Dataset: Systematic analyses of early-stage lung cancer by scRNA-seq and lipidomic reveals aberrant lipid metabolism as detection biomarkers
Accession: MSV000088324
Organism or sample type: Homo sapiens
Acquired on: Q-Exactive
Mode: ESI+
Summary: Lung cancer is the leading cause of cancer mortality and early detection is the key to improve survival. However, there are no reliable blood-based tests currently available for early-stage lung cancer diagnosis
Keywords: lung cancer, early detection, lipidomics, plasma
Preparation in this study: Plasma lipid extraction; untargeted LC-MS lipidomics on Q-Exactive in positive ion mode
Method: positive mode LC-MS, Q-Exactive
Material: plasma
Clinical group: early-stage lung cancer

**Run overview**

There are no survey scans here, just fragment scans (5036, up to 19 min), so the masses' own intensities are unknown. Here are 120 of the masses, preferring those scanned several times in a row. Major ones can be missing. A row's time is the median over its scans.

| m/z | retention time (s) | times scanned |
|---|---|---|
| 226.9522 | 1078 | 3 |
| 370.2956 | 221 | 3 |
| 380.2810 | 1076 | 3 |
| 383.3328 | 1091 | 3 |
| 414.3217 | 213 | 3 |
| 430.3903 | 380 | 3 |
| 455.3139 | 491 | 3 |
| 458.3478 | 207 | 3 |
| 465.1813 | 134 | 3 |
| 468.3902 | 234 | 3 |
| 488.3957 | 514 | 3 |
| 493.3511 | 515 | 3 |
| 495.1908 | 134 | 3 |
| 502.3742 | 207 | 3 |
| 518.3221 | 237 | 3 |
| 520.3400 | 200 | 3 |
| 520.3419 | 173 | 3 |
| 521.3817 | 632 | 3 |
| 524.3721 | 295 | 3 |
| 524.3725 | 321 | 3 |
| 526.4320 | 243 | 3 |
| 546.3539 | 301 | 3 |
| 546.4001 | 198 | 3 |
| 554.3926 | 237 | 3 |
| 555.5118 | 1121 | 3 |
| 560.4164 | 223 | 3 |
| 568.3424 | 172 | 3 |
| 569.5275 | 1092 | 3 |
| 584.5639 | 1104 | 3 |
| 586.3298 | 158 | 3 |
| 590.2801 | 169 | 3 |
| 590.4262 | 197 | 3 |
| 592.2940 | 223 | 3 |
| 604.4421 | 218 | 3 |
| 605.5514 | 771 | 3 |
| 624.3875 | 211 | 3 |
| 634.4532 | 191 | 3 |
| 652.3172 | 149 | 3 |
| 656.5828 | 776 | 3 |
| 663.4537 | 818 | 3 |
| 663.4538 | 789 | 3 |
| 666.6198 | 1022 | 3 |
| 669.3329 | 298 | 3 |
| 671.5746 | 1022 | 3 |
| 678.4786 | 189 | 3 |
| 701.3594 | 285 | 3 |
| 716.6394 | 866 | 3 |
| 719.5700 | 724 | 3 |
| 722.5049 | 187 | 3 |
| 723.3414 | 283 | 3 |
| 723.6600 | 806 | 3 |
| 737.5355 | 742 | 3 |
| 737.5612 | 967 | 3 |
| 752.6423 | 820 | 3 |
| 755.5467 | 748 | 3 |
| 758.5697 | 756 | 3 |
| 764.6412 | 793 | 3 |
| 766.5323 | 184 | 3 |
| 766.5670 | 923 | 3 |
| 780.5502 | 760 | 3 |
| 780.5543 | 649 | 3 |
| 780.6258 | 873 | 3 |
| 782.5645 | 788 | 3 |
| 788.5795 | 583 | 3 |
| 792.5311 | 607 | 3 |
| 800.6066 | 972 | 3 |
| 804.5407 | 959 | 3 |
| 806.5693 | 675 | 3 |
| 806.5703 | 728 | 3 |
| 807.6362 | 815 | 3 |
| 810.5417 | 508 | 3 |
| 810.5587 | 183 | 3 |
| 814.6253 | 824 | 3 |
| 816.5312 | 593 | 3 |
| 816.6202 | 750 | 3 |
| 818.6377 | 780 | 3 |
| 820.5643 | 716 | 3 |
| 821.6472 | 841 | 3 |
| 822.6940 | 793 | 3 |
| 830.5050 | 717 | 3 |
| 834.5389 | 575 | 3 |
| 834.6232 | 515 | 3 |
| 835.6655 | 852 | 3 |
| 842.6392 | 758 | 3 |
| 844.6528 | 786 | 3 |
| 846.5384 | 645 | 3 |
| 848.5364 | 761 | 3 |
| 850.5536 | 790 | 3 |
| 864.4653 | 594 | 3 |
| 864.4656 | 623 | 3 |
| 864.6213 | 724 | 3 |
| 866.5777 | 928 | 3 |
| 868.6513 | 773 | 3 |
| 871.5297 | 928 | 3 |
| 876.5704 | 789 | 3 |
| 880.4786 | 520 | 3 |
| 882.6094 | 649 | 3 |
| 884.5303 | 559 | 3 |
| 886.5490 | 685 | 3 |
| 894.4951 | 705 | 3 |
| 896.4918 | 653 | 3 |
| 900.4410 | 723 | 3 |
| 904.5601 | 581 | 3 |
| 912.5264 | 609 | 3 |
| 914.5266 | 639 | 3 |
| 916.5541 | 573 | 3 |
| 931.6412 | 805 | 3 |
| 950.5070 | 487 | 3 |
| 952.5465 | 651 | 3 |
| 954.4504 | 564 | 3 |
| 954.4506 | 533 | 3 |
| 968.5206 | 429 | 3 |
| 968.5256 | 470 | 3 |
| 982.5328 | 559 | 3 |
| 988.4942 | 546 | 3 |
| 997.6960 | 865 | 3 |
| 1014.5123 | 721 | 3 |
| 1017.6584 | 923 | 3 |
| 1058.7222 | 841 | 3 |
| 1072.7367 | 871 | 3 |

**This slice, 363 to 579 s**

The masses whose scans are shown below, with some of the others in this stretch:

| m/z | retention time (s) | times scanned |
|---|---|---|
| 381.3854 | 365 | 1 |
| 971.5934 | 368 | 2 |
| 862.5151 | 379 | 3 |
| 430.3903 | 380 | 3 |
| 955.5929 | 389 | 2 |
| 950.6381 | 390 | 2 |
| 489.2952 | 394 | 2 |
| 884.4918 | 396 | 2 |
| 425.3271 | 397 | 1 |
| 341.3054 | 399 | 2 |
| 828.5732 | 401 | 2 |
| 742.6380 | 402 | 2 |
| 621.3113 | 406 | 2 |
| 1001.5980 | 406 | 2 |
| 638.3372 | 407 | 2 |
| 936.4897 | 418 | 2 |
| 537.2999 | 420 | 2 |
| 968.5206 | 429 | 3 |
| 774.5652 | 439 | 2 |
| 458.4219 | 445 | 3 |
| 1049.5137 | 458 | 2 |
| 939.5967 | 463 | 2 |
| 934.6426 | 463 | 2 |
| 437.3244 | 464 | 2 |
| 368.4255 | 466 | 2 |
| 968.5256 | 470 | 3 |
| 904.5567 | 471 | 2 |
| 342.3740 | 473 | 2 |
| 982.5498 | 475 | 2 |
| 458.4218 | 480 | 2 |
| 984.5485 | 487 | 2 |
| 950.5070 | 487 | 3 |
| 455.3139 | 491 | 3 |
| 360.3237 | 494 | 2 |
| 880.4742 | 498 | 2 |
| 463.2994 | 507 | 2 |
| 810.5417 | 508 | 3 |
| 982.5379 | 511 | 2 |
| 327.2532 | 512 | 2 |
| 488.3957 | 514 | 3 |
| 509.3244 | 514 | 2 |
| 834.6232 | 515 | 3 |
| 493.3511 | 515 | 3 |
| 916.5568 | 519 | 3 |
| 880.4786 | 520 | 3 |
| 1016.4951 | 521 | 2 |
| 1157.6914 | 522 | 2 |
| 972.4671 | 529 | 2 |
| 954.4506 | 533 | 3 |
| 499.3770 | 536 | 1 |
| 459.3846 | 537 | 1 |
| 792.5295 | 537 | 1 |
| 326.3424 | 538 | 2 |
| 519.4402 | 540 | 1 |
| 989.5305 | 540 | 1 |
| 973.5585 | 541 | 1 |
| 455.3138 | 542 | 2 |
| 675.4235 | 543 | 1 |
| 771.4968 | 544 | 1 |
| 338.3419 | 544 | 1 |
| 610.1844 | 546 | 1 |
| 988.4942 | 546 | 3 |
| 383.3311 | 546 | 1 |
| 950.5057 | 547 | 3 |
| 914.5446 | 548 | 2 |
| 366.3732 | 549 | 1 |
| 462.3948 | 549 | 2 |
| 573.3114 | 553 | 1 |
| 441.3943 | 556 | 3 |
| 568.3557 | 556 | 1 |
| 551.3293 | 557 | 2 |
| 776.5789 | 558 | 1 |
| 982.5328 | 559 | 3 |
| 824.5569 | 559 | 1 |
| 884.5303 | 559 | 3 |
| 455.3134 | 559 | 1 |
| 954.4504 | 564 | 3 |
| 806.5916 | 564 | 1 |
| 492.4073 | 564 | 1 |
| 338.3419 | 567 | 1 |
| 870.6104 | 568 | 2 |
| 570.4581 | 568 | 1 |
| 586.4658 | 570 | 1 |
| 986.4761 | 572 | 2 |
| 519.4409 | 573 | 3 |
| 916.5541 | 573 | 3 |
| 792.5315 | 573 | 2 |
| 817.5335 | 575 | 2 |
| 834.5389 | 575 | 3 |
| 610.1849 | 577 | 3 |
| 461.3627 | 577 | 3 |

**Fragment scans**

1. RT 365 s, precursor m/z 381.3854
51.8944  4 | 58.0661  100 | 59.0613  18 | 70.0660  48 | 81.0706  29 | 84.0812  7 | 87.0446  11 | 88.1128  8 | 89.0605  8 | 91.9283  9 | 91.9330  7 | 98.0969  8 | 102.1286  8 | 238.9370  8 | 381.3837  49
Ranked ion formulas (unconfirmed): C24H49N2O+ 0.76. If right, neutral C24H48N2O, [M+H]+. Under C24H49N2O+: assigned ions: 70.0660 C4H8N+, 58.0661 C3H8N+.

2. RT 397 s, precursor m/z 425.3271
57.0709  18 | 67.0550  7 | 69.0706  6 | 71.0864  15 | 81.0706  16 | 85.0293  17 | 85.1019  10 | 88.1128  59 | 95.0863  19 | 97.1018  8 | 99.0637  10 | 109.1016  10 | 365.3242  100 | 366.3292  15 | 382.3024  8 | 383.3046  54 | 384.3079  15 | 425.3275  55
By mass alone: 95.0863 C7H11+, 88.1128 C5H14N+, 85.0293 C4H5O2+, 81.0706 C6H9+, 57.0709 C4H9+.

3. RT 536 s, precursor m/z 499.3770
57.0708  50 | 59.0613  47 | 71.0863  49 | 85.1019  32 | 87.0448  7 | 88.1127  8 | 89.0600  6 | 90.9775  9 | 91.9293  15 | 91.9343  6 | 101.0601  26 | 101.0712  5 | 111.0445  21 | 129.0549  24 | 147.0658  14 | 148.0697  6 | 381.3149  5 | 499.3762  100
By mass alone: 88.1127 C5H14N+, 85.1019 C6H13+, 71.0863 C5H11+, 59.0613 C2H7N2+, 57.0708 C4H9+.

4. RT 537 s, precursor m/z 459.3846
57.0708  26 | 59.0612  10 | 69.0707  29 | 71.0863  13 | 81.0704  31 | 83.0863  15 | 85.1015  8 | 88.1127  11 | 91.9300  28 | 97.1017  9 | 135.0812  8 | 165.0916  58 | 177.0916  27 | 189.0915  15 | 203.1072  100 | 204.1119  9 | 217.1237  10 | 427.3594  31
Neutral losses: CH4O to 427.3594. The ion is C30H51O3+. A better scan would help confirm this.

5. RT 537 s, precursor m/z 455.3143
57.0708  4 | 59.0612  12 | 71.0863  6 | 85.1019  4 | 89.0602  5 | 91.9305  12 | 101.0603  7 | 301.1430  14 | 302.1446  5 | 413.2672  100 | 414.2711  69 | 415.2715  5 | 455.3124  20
Neutral losses: C3H6 to 413.2672. Best ion formula, uncertain: C27H44NaO4+.
Possible structures for C27H44O4 [M+Na]+ (probability): 1-O-hexadecyl 2-O-propan-2-yl benzene-1,2-dicarboxylate, CCCCCCCCCCCCCCCCOC(=O)c1ccccc1C(=O)OC(C)C: 29% | not listed: 71%

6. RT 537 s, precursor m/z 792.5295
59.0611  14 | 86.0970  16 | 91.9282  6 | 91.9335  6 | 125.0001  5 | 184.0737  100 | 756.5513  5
By mass alone: 86.0970 C5H12N+, 59.0611 C2H7N2+.

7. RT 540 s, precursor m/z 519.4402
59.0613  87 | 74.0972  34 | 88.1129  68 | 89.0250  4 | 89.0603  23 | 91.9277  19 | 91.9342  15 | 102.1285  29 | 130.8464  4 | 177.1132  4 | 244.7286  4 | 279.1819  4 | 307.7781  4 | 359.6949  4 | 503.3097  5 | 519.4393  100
The ion is C31H60NaO4+. Another ion of the same compound would help confirm this. Much of the strong signal is not assigned to this ion.

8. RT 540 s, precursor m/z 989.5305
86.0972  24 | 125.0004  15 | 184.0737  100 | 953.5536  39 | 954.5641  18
Neutral losses: HCl to 953.5536. By mass alone: 86.0972 C5H12N+.

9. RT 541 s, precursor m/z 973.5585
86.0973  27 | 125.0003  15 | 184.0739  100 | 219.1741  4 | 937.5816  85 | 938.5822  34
Neutral losses: HCl to 937.5816. By mass alone: 86.0973 C5H12N+.

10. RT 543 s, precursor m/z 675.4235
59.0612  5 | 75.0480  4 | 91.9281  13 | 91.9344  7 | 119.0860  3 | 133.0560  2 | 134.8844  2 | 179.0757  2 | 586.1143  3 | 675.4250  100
By mass alone: 119.0860 C9H11+, 59.0612 C2H7N2+.

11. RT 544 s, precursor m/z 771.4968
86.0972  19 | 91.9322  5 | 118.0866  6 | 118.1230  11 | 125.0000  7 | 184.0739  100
By mass alone: 118.1230 C6H16NO+, 118.0866 C5H12NO2+, 86.0972 C5H12N+.

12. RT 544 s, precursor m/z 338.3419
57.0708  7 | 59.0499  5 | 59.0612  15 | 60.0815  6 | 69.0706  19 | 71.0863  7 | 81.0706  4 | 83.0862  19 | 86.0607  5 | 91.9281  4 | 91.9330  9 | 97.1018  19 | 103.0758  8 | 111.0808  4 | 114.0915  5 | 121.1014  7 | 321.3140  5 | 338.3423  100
Likely formula C22H43NO ([M+H]+, ion C22H44NO+).

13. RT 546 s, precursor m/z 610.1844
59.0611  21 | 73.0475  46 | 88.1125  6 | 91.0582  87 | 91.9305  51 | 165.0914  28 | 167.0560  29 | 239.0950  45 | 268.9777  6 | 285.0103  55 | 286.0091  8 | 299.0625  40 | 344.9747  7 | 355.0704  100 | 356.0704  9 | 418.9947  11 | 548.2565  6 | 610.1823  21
Reads as siloxane background ion.

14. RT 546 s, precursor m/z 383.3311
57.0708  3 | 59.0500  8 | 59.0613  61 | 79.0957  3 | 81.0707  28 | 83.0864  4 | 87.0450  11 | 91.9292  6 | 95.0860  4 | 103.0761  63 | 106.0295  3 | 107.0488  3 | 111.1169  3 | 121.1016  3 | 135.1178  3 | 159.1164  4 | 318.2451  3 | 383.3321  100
The ion is C27H43O+. A better scan would help confirm this. Much of the strong signal is not assigned to this ion.

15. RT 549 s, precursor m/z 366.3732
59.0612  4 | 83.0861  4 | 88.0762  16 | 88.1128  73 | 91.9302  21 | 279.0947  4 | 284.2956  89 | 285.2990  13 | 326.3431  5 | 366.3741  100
Likely formula C24H47NO ([M+H]+, ion C24H48NO+).

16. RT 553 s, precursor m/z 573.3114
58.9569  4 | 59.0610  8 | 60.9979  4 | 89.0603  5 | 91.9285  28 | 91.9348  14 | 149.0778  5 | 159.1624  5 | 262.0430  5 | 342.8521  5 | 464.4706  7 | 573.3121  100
Best ion formula, uncertain: C34H47NaO4P+. Another ion of the same compound would help confirm this.

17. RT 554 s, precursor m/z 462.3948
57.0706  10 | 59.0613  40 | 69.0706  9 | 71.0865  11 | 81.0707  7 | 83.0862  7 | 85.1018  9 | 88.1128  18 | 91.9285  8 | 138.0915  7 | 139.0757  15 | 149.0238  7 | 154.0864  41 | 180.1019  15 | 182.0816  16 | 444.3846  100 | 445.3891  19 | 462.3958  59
Neutral losses: H2O to 444.3846. Best ion formula, uncertain: C29H52NO3+. A better scan would help confirm this.

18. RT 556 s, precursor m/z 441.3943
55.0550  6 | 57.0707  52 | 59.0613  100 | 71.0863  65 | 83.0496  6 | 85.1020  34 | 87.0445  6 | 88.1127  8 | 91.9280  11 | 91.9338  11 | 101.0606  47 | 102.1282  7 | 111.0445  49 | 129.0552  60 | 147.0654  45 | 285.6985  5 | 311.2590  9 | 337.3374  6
Likely formula C27H52O4 ([M+H]+, ion C27H53O4+). Likely class: Fatty Acyls.
Possible structures for C27H52O4 [M+H]+ (probability): CCCCCCCCCCCCCOC(=O)CCCCC(=O)OCCCCCCCC (in silico): 14% | not listed: 86%

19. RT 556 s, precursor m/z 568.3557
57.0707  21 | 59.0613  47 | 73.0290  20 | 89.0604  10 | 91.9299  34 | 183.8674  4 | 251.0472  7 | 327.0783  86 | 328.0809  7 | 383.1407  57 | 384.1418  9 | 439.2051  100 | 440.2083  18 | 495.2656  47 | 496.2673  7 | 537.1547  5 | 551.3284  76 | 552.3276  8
Fragments: 551.3284 C34H48O4P+, 439.2051 C26H32O4P+, 327.0783 C18H16O4P+. Likely formula C34H47O4P ([M+NH4]+, ion C34H51NO4P+). Likely class: Organic phosphoric acids and derivatives.
Possible structures for C34H47O4P [M+NH4]+ (probability): bis(2,4-ditert-butylphenyl) phenyl phosphate, CC(C)(C)c1ccc(OP(=O)(Oc2ccccc2)Oc2ccc(C(C)(C)C)cc2C(C)(C)C)c(C(C)(C)C)c1: 44% | CC(C)(C)c1ccc(OP(=O)(Oc2ccc(C(C)(C)C)cc2)Oc2ccc(C(C)(C)C)cc2C(C)(C)C)cc1 (in silico): 4% | not listed: 52%

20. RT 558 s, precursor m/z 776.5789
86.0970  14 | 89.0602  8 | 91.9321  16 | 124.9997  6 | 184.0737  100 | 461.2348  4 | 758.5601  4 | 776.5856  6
By mass alone: 89.0602 C4H9O2+, 86.0970 C5H12N+.

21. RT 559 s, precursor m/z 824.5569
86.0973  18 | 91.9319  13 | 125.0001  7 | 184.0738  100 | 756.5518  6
Likely the lipid PC 36:2 (C44H84NO8P, [M+K]+). Another ion of the same compound would help confirm this.

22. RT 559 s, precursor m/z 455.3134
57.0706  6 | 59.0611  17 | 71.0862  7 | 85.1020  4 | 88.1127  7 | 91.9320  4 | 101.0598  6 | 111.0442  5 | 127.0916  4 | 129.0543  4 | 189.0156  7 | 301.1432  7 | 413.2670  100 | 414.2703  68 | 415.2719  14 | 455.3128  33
Neutral losses: C3H6 to 413.2670. Assigned product ions: 413.2670 C24H38NaO4+, 301.1432 C16H22NaO4+, 189.0156 C8H6NaO4+. Best ion formula, uncertain: C27H44NaO4+.
Possible structures for C27H44O4 [M+Na]+ (probability): 1-O-hexadecyl 2-O-propan-2-yl benzene-1,2-dicarboxylate, CCCCCCCCCCCCCCCCOC(=O)c1ccccc1C(=O)OC(C)C: 29% | not listed: 71%

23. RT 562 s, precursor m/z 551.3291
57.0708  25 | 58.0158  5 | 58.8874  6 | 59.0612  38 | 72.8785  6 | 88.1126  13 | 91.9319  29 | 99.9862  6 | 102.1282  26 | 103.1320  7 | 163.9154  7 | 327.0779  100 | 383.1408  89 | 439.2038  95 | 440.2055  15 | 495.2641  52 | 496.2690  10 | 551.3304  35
Appears at about the same time as scan 19, and the two masses fit one molecule, C34H47O4P, as [M+NH4]+ there and [M+H]+ here. The ion is then C34H48O4P+.

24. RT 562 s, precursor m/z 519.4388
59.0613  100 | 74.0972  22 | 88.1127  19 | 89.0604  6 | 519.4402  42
The ion is C31H60NaO4+. Another ion of the same compound would help confirm this. Much of the strong signal is not assigned to this ion.

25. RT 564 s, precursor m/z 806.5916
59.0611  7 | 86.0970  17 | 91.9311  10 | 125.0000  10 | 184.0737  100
A weak lead: PC 35:1;O2, C43H84NO10P, [M+H]+.

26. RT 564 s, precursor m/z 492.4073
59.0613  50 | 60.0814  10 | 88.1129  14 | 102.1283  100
Best ion formula, uncertain: C30H54NO4+.

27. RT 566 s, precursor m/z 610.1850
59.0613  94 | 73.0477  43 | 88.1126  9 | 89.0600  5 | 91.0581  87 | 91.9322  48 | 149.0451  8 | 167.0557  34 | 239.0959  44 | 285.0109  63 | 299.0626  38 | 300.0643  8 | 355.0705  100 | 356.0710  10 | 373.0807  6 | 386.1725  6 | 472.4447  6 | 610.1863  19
Reads as siloxane background ion.

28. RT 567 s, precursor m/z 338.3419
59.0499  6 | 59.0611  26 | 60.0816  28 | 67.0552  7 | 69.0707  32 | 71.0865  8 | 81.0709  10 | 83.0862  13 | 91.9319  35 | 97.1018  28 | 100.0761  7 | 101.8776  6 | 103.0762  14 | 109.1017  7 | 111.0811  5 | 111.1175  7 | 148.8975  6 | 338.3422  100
Assigned ions: 69.0707 C5H9+, 60.0816 C3H10N+. Likely formula C22H43NO ([M+H]+, ion C22H44NO+).

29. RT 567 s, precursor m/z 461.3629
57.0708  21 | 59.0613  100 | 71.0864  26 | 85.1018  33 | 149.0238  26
The ion is C29H49O4+. A better scan would help confirm this.

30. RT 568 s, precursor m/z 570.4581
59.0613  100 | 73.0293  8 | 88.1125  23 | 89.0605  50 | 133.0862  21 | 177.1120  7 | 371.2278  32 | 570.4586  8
Best ion formula, uncertain: C29H64NO9+. This spectrum alone may not be enough to confirm it.

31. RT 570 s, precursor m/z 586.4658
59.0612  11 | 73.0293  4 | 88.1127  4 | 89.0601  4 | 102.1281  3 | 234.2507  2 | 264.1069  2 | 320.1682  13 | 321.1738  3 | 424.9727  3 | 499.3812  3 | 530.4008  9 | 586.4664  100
By mass alone: 102.1281 C6H16N+, 89.0601 C4H9O2+, 88.1127 C5H14N+, 73.0293 C3H5O2+, 59.0612 C2H7N2+.

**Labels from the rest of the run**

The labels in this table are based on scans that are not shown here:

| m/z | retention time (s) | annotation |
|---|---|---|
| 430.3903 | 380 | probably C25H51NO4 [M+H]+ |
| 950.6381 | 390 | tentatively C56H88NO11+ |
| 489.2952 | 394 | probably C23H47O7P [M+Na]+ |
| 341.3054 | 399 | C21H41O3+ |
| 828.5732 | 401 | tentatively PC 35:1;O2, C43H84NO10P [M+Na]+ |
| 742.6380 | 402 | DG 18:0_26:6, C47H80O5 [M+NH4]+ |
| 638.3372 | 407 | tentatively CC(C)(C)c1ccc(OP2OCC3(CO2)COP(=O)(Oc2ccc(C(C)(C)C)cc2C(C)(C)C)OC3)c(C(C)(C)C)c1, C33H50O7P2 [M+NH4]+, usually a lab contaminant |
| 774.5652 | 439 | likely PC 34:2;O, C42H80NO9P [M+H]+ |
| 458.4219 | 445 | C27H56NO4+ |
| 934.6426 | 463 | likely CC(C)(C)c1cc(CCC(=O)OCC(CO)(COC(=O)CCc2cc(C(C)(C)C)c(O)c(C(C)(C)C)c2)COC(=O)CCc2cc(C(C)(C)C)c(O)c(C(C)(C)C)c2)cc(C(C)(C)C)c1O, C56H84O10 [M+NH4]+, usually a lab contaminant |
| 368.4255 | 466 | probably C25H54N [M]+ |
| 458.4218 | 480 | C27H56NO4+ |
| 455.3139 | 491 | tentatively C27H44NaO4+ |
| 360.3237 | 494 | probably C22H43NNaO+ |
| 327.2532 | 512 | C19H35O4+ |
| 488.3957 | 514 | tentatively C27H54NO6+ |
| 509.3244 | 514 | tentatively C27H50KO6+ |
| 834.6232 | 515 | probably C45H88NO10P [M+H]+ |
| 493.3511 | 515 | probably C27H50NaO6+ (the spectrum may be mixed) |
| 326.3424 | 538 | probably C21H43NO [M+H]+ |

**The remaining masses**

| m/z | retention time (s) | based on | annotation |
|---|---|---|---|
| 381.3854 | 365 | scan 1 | unknown |
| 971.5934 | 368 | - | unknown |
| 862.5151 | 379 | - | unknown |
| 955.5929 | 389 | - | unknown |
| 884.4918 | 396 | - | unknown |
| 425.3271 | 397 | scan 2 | unknown |
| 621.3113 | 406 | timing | probably [M+H]+ of the molecule that gives 638.3372 (C33H50O7P2), usually a lab contaminant |
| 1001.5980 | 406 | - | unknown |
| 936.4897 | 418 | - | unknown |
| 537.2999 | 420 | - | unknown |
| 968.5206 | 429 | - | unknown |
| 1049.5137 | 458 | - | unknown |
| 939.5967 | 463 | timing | probably [M+Na]+ of the molecule that gives 934.6426 (C56H84O10), usually a lab contaminant |
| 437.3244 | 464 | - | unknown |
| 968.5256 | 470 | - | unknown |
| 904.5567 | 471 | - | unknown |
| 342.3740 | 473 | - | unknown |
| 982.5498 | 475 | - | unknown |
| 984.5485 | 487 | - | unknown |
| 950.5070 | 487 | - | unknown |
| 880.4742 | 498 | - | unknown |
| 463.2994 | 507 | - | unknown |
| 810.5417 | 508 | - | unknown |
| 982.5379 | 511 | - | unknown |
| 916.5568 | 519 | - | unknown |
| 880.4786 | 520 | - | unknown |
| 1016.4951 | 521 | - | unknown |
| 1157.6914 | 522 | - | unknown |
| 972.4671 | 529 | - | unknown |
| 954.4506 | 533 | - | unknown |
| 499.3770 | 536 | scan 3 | unknown |
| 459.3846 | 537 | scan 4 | probably C30H51O3+ |
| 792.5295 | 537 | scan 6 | unknown |
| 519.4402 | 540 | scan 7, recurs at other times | probably C31H60NaO4+ (the spectrum may be mixed) (perhaps background, or a peak's tail) |
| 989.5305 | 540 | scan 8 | unknown |
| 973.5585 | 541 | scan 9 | unknown |
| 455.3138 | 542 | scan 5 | tentatively C27H44NaO4+ |
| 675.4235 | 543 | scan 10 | unknown |
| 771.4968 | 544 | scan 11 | unknown |
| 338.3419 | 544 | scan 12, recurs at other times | probably C22H43NO [M+H]+ (perhaps background, or a peak's tail) |
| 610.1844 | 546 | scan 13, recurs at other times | probably a siloxane background ion (perhaps background, or a peak's tail) |
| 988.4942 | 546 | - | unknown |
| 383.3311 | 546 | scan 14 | probably C27H43O+ (the spectrum may be mixed) |
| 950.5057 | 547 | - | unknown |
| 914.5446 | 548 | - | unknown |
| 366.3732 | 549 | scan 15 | probably C24H47NO [M+H]+ |
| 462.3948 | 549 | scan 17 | tentatively C29H52NO3+ |
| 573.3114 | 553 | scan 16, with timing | probably [M+Na]+ of the molecule that gives 568.3557 (C34H47O4P) |
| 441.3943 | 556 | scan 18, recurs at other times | probably C27H52O4 [M+H]+ (perhaps background, or a peak's tail) |
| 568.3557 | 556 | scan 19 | probably C34H47O4P [M+NH4]+ |
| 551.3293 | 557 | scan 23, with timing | probably [M+H]+ of the molecule that gives 568.3557 (C34H47O4P) |
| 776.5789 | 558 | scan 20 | unknown |
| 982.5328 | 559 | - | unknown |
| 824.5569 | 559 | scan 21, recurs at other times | likely PC 36:2, C44H84NO8P [M+K]+ (perhaps background, or a peak's tail) |
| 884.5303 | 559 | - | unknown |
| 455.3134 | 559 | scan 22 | tentatively C27H44NaO4+ |
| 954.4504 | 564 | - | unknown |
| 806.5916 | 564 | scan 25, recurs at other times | tentatively PC 35:1;O2, C43H84NO10P [M+H]+ (perhaps background, or a peak's tail) |
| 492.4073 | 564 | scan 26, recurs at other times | tentatively C30H54NO4+ (perhaps background, or a peak's tail) |
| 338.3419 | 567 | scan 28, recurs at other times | probably C22H43NO [M+H]+ (perhaps background, or a peak's tail) |
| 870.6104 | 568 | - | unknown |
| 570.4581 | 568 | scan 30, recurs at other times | tentatively C29H64NO9+ (perhaps background, or a peak's tail) |
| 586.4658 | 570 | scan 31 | unknown |
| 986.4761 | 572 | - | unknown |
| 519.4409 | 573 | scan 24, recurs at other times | probably C31H60NaO4+ (the spectrum may be mixed) (perhaps background, or a peak's tail) |
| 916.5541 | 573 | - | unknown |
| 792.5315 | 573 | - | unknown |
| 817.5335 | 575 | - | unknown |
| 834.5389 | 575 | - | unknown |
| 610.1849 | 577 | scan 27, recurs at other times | probably a siloxane background ion (perhaps background, or a peak's tail) |
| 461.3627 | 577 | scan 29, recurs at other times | probably C29H49O4+ (perhaps background, or a peak's tail) |

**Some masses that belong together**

- At 407 s, 2 masses probably come from one molecule, tentatively CC(C)(C)c1ccc(OP2OCC3(CO2)COP(=O)(Oc2ccc(C(C)(C)C)cc2C(C)(C)C)OC3)c(C(C)(C)C)c1 (C33H50O7P2), usually a lab contaminant: 638.3372 [M+NH4]+ and 621.3113 [M+H]+.
- At 463 s, 2 masses probably come from one molecule, likely CC(C)(C)c1cc(CCC(=O)OCC(CO)(COC(=O)CCc2cc(C(C)(C)C)c(O)c(C(C)(C)C)c2)COC(=O)CCc2cc(C(C)(C)C)c(O)c(C(C)(C)C)c2)cc(C(C)(C)C)c1O (C56H84O10), usually a lab contaminant: 934.6426 [M+NH4]+ and 939.5967 [M+Na]+.
- At 556 s, 3 masses probably come from one molecule, C34H47O4P: 568.3557 [M+NH4]+, 551.3293 [M+H]+ and 573.3114 [M+Na]+.